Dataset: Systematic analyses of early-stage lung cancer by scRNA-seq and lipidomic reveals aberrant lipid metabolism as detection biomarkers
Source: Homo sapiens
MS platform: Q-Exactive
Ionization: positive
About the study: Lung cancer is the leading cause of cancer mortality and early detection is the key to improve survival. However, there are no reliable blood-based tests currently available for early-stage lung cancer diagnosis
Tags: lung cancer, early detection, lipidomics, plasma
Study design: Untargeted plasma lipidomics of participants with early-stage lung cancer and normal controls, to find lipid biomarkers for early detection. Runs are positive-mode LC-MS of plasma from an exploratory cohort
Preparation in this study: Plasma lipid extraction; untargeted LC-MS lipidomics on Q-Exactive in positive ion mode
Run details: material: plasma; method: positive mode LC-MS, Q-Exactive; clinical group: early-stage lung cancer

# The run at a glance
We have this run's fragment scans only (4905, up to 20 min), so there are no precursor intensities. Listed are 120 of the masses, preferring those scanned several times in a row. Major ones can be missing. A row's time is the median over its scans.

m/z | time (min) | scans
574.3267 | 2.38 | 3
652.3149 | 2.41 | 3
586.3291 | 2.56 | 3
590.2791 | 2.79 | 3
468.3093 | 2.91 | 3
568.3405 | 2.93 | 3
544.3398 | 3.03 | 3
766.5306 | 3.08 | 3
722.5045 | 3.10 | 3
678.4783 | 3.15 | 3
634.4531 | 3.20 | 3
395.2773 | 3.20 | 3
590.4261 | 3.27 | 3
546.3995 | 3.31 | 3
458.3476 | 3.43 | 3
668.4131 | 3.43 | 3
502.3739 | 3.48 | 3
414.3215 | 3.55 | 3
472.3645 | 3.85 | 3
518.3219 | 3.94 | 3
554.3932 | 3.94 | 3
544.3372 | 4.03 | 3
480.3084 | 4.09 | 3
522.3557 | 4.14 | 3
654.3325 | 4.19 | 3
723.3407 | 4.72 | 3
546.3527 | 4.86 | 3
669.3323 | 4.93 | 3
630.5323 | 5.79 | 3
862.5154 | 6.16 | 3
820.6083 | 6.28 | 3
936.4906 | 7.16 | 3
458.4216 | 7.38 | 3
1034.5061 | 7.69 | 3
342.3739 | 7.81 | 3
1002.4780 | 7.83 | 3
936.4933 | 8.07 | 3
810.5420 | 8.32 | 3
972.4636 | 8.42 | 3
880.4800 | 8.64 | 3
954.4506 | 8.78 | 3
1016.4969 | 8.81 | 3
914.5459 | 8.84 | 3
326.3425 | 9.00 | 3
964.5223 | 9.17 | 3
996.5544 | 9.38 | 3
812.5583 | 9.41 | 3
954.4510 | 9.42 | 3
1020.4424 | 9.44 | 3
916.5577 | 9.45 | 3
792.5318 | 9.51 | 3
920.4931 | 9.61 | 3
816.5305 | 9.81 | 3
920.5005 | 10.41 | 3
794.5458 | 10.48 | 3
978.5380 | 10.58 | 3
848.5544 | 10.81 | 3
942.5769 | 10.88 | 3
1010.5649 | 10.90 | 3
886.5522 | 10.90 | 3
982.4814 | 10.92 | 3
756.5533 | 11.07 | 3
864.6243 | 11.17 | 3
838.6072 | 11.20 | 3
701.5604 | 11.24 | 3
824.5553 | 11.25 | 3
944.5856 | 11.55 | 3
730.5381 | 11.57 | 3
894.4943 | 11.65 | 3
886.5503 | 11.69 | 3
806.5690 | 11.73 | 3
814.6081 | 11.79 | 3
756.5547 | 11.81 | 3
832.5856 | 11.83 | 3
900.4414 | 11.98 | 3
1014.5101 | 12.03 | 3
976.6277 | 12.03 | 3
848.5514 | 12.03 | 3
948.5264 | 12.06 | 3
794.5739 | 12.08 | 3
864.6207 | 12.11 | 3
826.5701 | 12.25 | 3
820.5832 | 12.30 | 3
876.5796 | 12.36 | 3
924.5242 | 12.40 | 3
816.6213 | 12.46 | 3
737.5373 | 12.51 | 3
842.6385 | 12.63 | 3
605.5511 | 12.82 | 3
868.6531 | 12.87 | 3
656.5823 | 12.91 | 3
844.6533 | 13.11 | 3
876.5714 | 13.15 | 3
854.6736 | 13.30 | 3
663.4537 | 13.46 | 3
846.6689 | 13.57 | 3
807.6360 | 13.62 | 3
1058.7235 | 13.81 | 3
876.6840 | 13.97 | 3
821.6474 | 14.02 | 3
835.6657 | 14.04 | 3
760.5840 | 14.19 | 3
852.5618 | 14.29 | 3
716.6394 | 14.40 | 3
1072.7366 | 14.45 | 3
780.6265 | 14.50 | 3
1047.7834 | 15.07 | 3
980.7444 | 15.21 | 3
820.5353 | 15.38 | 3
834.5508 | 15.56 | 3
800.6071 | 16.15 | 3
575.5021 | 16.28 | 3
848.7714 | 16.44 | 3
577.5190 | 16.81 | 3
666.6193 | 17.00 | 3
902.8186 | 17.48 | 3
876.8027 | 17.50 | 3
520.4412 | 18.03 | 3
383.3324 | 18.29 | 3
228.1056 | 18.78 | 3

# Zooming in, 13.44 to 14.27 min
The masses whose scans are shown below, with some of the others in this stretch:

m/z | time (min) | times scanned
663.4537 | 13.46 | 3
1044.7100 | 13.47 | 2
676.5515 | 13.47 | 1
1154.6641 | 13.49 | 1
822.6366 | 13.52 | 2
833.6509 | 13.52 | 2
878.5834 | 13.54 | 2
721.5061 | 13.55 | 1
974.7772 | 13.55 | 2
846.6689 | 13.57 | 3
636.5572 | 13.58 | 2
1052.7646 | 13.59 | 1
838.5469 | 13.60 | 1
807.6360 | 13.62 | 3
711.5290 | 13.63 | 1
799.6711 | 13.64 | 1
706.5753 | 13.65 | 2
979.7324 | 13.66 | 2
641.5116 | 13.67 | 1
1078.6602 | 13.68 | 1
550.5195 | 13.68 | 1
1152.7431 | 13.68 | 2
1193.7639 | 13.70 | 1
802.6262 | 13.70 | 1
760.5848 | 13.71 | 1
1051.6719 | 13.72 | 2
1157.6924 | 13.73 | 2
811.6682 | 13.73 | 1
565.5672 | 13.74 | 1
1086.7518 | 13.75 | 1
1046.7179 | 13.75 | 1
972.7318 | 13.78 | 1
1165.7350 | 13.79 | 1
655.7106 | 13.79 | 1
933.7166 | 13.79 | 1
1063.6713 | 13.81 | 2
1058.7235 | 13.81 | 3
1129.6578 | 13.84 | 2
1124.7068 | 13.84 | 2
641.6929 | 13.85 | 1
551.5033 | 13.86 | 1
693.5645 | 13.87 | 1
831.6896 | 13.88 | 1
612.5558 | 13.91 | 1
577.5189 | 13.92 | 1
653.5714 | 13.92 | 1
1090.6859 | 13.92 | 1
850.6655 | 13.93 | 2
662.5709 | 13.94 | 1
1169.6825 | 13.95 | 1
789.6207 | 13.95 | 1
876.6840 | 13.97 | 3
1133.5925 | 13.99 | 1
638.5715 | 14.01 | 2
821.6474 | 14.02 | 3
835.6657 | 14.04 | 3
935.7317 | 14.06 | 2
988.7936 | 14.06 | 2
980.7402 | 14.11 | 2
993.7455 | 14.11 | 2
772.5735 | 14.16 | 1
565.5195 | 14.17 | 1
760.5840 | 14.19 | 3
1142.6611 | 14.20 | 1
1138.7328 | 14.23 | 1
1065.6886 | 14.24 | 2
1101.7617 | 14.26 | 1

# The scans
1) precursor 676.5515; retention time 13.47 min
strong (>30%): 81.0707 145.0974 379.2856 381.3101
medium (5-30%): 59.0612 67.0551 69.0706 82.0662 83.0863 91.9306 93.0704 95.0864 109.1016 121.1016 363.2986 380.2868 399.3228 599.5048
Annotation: Ion formula C41H74NO6+; adduct and structure open. Estimated probability 0.96. Class: Glycerolipids. This scan alone may not settle the call.
Fragment ions: 67.0551 C5H7+ | 69.0706 C5H9+ | 81.0707 C6H9+ | 83.0863 C6H11+ | 93.0704 C7H9+ | 95.0864 C7H11+ | 109.1016 C8H13+ | 121.1016 C9H13+ | 379.2856 C23H39O4+ | 599.5048 C39H67O4+ (C2H7NO2 lost)

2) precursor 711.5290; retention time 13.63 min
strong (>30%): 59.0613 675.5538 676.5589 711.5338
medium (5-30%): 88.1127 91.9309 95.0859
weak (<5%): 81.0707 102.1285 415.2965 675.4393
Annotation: Losses from the precursor: HCl to 675.5538. Fragments with one fitting formula: 95.0859 C7H11+, 88.1127 C5H14N+, 59.0613 C2H7N2+.

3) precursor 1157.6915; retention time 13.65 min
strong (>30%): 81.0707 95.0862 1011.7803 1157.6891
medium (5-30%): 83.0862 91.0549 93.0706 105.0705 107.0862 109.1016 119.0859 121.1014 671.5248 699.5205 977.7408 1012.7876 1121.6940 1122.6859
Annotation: Fragments with one fitting formula: 121.1014 C9H13+, 119.0859 C9H11+, 109.1016 C8H13+, 107.0862 C8H11+, 105.0705 C8H9+, 95.0862 C7H11+, 93.0706 C7H9+, 91.0549 C7H7+, 83.0862 C6H11+, 81.0707 C6H9+. Often a marker: 91.0549 (benzyl or tropylium); isomers are possible.

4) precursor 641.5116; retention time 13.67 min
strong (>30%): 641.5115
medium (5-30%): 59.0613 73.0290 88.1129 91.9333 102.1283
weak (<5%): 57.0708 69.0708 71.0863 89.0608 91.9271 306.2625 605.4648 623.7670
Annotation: Ion formula C39H70NaO5+; adduct and structure open. Another ion of the same compound would help confirm this.

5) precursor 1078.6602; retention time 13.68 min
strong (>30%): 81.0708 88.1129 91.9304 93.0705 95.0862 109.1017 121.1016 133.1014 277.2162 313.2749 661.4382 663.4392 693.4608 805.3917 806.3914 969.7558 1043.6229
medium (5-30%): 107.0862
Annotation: Losses from the precursor: H2O + NH3 to 1043.6229. Fragments with one fitting formula: 133.1014 C10H13+, 121.1016 C9H13+, 109.1017 C8H13+, 107.0862 C8H11+, 95.0862 C7H11+, 93.0705 C7H9+, 88.1129 C5H14N+, 81.0708 C6H9+.

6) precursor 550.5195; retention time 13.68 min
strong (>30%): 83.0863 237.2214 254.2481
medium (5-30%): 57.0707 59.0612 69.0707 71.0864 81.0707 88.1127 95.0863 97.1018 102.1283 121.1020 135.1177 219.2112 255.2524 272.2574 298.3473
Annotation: Ion formula probably C35H68NO3+. Estimated probability 0.59.
Fragment ions: 57.0707 C4H9+ | 69.0707 C5H9+ | 71.0864 C5H11+ | 81.0707 C6H9+ | 83.0863 C6H11+ | 88.1127 C5H14N+ | 95.0863 C7H11+ | 97.1018 C7H13+ | 102.1283 C6H16N+ | 121.1020 C9H13+ | 135.1177 C10H15+ | 219.2112 C16H27+ | 237.2214 C16H29O+ | 254.2481 C16H32NO+ | 298.3473 C20H44N+

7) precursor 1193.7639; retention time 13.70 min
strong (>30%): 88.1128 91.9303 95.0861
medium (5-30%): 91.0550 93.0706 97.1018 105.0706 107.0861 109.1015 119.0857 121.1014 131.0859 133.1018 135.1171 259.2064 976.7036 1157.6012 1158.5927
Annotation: C64H109N2O18+; most likely C64H105NO18 as [M+NH4]+. No structure assigned. Estimated probability 0.74.
Fragment ions: 88.1128 C5H14N+ | 91.0550 C7H7+ | 93.0706 C7H9+ | 95.0861 C7H11+ | 97.1018 C7H13+ | 105.0706 C8H9+ | 107.0861 C8H11+ | 109.1015 C8H13+ | 119.0857 C9H11+ | 121.1014 C9H13+ | 131.0859 C10H11+ | 133.1018 C10H13+ | 135.1171 C10H15+ | 259.2064 C18H27O+
Candidates for C64H105NO18 [M+NH4]+, with the chance of each: CCC=CCC=CCC=CCC=CCC=CCC=CCC=CCC=CCC=CCCCCCC(=O)NC(COC1OC(CO)C(OC2OC(CO)C(OC3OC(CO)C(O)C(O)C3O)C(O)C2O)C(O)C1O)C(O)CCCCCCCCC 0.07 | CCC=CCC=CCC=CCC=CCC=CCC=CCC=CCCCCCC(=O)NC(COC1OC(CO)C(OC2OC(CO)C(OC3OC(CO)C(O)C(O)C3O)C(O)C2O)C(O)C1O)C(O)C=CCCC=CCCCCCCCCC 0.05 | none of these 0.88

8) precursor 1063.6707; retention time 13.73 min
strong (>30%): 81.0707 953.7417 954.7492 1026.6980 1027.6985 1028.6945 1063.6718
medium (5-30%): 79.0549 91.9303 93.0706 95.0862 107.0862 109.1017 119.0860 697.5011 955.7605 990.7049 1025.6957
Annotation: Losses from the precursor: HCl to 1027.6985. Fragments with one fitting formula: 119.0860 C9H11+, 109.1017 C8H13+, 107.0862 C8H11+, 95.0862 C7H11+, 93.0706 C7H9+, 81.0707 C6H9+, 79.0549 C6H7+.

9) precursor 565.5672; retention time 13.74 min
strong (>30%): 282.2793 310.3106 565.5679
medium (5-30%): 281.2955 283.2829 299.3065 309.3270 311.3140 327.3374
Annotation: Likely N-[2-(hexadecanoylamino)ethyl]octadecanamide, CCCCCCCCCCCCCCCCCC(=O)NCCNC(=O)CCCCCCCCCCCCCCC or a close isomer (C36H72N2O2, [M+H]+). Estimated probability 0.73. Class: Fatty Acyls.
Fragment ions: 281.2955 C18H37N2+ | 282.2793 C18H36NO+ | 299.3065 C18H39N2O+ | 309.3270 C20H41N2+ | 310.3106 C20H40NO+ | 327.3374 C20H43N2O+ | 565.5679 C36H73N2O2+ (precursor)

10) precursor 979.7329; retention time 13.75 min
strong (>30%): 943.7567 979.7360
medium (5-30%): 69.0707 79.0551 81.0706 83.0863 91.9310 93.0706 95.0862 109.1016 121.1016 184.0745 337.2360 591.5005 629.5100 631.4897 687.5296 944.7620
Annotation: Losses from the precursor: HCl to 943.7567. Fragments with one fitting formula: 121.1016 C9H13+, 109.1016 C8H13+, 95.0862 C7H11+, 93.0706 C7H9+, 83.0863 C6H11+, 81.0706 C6H9+, 79.0551 C6H7+, 69.0707 C5H9+.

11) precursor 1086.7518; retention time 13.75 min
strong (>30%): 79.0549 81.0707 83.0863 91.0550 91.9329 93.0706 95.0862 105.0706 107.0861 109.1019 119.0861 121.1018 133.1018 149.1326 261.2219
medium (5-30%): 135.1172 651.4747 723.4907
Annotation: Fragments with one fitting formula: 135.1172 C10H15+, 133.1018 C10H13+, 121.1018 C9H13+, 119.0861 C9H11+, 109.1019 C8H13+, 107.0861 C8H11+, 105.0706 C8H9+, 95.0862 C7H11+, 93.0706 C7H9+, 91.0550 C7H7+, 83.0863 C6H11+, 81.0707 C6H9+, 79.0549 C6H7+. Often a marker: 91.0550 (benzyl or tropylium); isomers are possible.

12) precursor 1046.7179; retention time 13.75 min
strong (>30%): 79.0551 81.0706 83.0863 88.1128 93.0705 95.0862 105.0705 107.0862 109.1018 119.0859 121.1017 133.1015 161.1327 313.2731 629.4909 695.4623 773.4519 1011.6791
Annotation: Fragments with one fitting formula: 133.1015 C10H13+, 121.1017 C9H13+, 119.0859 C9H11+, 109.1018 C8H13+, 107.0862 C8H11+, 105.0705 C8H9+, 95.0862 C7H11+, 93.0705 C7H9+, 88.1128 C5H14N+, 83.0863 C6H11+, 81.0706 C6H9+, 79.0551 C6H7+.

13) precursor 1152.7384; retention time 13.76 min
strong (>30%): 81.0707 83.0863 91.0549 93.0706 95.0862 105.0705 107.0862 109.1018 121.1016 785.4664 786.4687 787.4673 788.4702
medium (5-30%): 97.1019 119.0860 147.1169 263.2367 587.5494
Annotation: Fragments with one fitting formula: 121.1016 C9H13+, 119.0860 C9H11+, 109.1018 C8H13+, 107.0862 C8H11+, 105.0705 C8H9+, 97.1019 C7H13+, 95.0862 C7H11+, 93.0706 C7H9+, 91.0549 C7H7+, 83.0863 C6H11+, 81.0707 C6H9+. Often a marker: 91.0549 (benzyl or tropylium); isomers are possible.

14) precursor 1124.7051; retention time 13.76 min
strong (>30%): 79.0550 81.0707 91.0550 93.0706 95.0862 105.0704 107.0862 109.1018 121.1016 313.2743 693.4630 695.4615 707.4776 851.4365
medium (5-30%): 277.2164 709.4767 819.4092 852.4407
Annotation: Fragments with one fitting formula: 121.1016 C9H13+, 109.1018 C8H13+, 107.0862 C8H11+, 105.0704 C8H9+, 95.0862 C7H11+, 93.0706 C7H9+, 91.0550 C7H7+, 81.0707 C6H9+, 79.0550 C6H7+. Often a marker: 91.0550 (benzyl or tropylium); isomers are possible.

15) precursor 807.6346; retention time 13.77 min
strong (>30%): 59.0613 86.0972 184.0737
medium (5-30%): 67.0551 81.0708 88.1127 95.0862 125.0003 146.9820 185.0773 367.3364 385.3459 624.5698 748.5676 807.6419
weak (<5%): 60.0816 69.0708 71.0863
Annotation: Ion formula probably C45H89N2NaO6P+. Estimated probability 0.76.
Fragment ions: 59.0613 C2H7N2+ | 60.0816 C3H10N+ | 67.0551 C5H7+ | 69.0708 C5H9+ | 71.0863 C5H11+ | 81.0708 C6H9+ | 86.0972 C5H12N+ | 88.1127 C5H14N+ | 95.0862 C7H11+ | 748.5676 C42H80NNaO6P+ (C3H9N lost) | 807.6419 C45H89N2NaO6P+ (precursor)

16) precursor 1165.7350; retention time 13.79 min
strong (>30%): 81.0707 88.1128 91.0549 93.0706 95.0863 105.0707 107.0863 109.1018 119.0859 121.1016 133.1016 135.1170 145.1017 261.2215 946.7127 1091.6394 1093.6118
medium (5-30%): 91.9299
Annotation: Fragments with one fitting formula: 145.1017 C11H13+, 133.1016 C10H13+, 121.1016 C9H13+, 119.0859 C9H11+, 109.1018 C8H13+, 107.0863 C8H11+, 105.0707 C8H9+, 95.0863 C7H11+, 93.0706 C7H9+, 91.0549 C7H7+, 88.1128 C5H14N+, 81.0707 C6H9+. Often a marker: 91.0549 (benzyl or tropylium); isomers are possible.

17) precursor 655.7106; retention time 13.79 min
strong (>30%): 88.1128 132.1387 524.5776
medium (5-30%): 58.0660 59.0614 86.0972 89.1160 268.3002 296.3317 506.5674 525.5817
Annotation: Fragments with one fitting formula: 132.1387 C7H18NO+, 88.1128 C5H14N+, 86.0972 C5H12N+, 59.0614 C2H7N2+, 58.0660 C3H8N+.

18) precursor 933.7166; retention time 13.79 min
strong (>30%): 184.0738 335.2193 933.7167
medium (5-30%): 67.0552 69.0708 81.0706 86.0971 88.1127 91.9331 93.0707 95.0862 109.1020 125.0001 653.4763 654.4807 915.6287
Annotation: Fragments with one fitting formula: 109.1020 C8H13+, 95.0862 C7H11+, 93.0707 C7H9+, 88.1127 C5H14N+, 86.0971 C5H12N+, 81.0706 C6H9+, 69.0708 C5H9+, 67.0552 C5H7+.

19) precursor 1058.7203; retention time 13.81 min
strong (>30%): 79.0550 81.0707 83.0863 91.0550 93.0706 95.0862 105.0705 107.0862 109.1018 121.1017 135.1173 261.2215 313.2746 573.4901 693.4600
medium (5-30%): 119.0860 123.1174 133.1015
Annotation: Fragments with one fitting formula: 135.1173 C10H15+, 133.1015 C10H13+, 123.1174 C9H15+, 121.1017 C9H13+, 119.0860 C9H11+, 109.1018 C8H13+, 107.0862 C8H11+, 105.0705 C8H9+, 95.0862 C7H11+, 93.0706 C7H9+, 91.0550 C7H7+, 83.0863 C6H11+, 81.0707 C6H9+, 79.0550 C6H7+. Often a marker: 91.0550 (benzyl or tropylium); isomers are possible.

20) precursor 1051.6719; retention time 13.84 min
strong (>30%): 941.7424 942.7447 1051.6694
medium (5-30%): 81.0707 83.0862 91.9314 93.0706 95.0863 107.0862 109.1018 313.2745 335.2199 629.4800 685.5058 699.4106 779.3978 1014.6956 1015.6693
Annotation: Fragments with one fitting formula: 109.1018 C8H13+, 107.0862 C8H11+, 95.0863 C7H11+, 93.0706 C7H9+, 83.0862 C6H11+, 81.0707 C6H9+.

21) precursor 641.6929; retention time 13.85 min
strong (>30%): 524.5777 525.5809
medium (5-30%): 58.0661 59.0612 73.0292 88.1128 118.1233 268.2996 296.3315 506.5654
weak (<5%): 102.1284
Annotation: Fragments with one fitting formula: 118.1233 C6H16NO+, 88.1128 C5H14N+, 73.0292 C3H5O2+, 59.0612 C2H7N2+, 58.0661 C3H8N+.

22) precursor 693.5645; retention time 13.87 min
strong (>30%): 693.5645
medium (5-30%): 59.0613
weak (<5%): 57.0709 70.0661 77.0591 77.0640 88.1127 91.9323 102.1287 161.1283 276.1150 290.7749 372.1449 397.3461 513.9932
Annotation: Ion formula C40H78NaO7+; adduct and structure open. Another ion of the same compound would help confirm this.

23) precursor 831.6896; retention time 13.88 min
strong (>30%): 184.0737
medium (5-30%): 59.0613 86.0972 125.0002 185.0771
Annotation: Ion formula probably C47H96N2O7P+. Another ion of the same compound would help confirm this. Estimated probability 0.72.
Fragment ions: 59.0613 C2H7N2+ | 86.0972 C5H12N+ | 125.0002 C2H6O4P+ | 184.0737 C5H15NO4P+

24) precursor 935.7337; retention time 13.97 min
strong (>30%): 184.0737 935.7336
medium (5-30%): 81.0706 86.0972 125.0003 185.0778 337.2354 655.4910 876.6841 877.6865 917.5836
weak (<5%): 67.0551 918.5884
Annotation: Fragments with one fitting formula: 86.0972 C5H12N+, 81.0706 C6H9+.

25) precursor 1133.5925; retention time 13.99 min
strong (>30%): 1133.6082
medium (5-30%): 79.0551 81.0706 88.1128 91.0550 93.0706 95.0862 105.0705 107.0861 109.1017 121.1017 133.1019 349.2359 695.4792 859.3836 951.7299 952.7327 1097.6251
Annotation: Losses from the precursor: HCl to 1097.6251. Fragments with one fitting formula: 133.1019 C10H13+, 121.1017 C9H13+, 109.1017 C8H13+, 107.0861 C8H11+, 105.0705 C8H9+, 95.0862 C7H11+, 93.0706 C7H9+, 91.0550 C7H7+, 88.1128 C5H14N+, 81.0706 C6H9+, 79.0551 C6H7+. Often a marker: 91.0550 (benzyl or tropylium); isomers are possible.

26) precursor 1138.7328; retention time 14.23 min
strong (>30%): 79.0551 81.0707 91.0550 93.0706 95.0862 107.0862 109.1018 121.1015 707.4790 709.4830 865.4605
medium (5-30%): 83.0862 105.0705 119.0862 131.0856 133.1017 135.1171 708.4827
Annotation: Fragments with one fitting formula: 135.1171 C10H15+, 133.1017 C10H13+, 121.1015 C9H13+, 119.0862 C9H11+, 109.1018 C8H13+, 107.0862 C8H11+, 105.0705 C8H9+, 95.0862 C7H11+, 93.0706 C7H9+, 91.0550 C7H7+, 83.0862 C6H11+, 81.0707 C6H9+, 79.0551 C6H7+. Often a marker: 91.0550 (benzyl or tropylium); isomers are possible.

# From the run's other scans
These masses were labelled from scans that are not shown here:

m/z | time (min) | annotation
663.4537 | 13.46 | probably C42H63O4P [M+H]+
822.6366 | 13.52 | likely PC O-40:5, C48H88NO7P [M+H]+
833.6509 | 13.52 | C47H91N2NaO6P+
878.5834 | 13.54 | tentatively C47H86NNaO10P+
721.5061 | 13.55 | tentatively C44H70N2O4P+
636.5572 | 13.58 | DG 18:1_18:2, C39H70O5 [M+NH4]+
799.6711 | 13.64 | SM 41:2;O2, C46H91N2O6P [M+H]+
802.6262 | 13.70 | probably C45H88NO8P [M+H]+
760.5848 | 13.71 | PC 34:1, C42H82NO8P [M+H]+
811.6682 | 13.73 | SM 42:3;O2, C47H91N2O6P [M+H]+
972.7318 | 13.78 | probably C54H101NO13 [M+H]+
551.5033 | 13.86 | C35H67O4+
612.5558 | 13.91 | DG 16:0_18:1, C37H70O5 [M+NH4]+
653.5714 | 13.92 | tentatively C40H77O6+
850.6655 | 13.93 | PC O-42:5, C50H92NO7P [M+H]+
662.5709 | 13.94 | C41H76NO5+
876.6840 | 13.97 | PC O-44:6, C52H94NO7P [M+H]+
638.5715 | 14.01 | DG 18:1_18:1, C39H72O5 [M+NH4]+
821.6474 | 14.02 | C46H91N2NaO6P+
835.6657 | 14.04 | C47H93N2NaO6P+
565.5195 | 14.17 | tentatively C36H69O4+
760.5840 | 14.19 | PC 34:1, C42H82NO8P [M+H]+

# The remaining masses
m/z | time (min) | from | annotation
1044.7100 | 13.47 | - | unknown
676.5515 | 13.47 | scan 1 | probably C41H74NO6+
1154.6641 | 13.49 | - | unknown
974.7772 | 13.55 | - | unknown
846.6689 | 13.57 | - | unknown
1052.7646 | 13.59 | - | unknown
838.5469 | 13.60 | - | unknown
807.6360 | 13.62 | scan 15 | tentatively C45H89N2NaO6P+
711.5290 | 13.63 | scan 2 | unknown
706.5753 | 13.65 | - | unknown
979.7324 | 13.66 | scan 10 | unknown
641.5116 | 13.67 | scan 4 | probably C39H70NaO5+
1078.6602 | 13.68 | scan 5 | unknown
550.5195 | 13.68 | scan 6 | tentatively C35H68NO3+
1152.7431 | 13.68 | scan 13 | unknown
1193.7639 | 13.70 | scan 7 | probably C64H105NO18 [M+NH4]+
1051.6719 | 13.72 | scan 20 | unknown
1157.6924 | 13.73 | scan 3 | unknown
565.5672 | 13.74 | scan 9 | likely N-[2-(hexadecanoylamino)ethyl]octadecanamide or an isomer, C36H72N2O2 [M+H]+, usually a lab contaminant
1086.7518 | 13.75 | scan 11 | unknown
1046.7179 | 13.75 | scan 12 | unknown
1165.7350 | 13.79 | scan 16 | unknown
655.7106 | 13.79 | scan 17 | unknown
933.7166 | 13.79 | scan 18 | unknown
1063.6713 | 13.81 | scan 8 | unknown
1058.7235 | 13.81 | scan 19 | unknown
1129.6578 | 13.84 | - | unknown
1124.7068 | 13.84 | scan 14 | unknown
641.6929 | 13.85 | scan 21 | unknown
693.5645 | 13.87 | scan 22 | probably C40H78NaO7+
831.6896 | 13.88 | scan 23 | tentatively C47H96N2O7P+
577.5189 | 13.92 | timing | probably [M+H-H2O]+ of the molecule that gives 612.5558 (DG 16:0_18:1)
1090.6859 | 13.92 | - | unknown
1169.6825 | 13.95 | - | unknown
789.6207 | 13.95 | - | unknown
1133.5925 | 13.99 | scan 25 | unknown
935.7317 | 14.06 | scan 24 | unknown
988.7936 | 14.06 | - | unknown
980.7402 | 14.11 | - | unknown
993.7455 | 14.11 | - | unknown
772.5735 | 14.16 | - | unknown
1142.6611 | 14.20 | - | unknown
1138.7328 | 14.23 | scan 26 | unknown
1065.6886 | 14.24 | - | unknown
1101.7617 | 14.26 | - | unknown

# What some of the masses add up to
- At 13.91 min, 2 masses probably come from one molecule, DG 16:0_18:1 (C37H70O5): 612.5558 [M+NH4]+ and 577.5189 [M+H-H2O]+.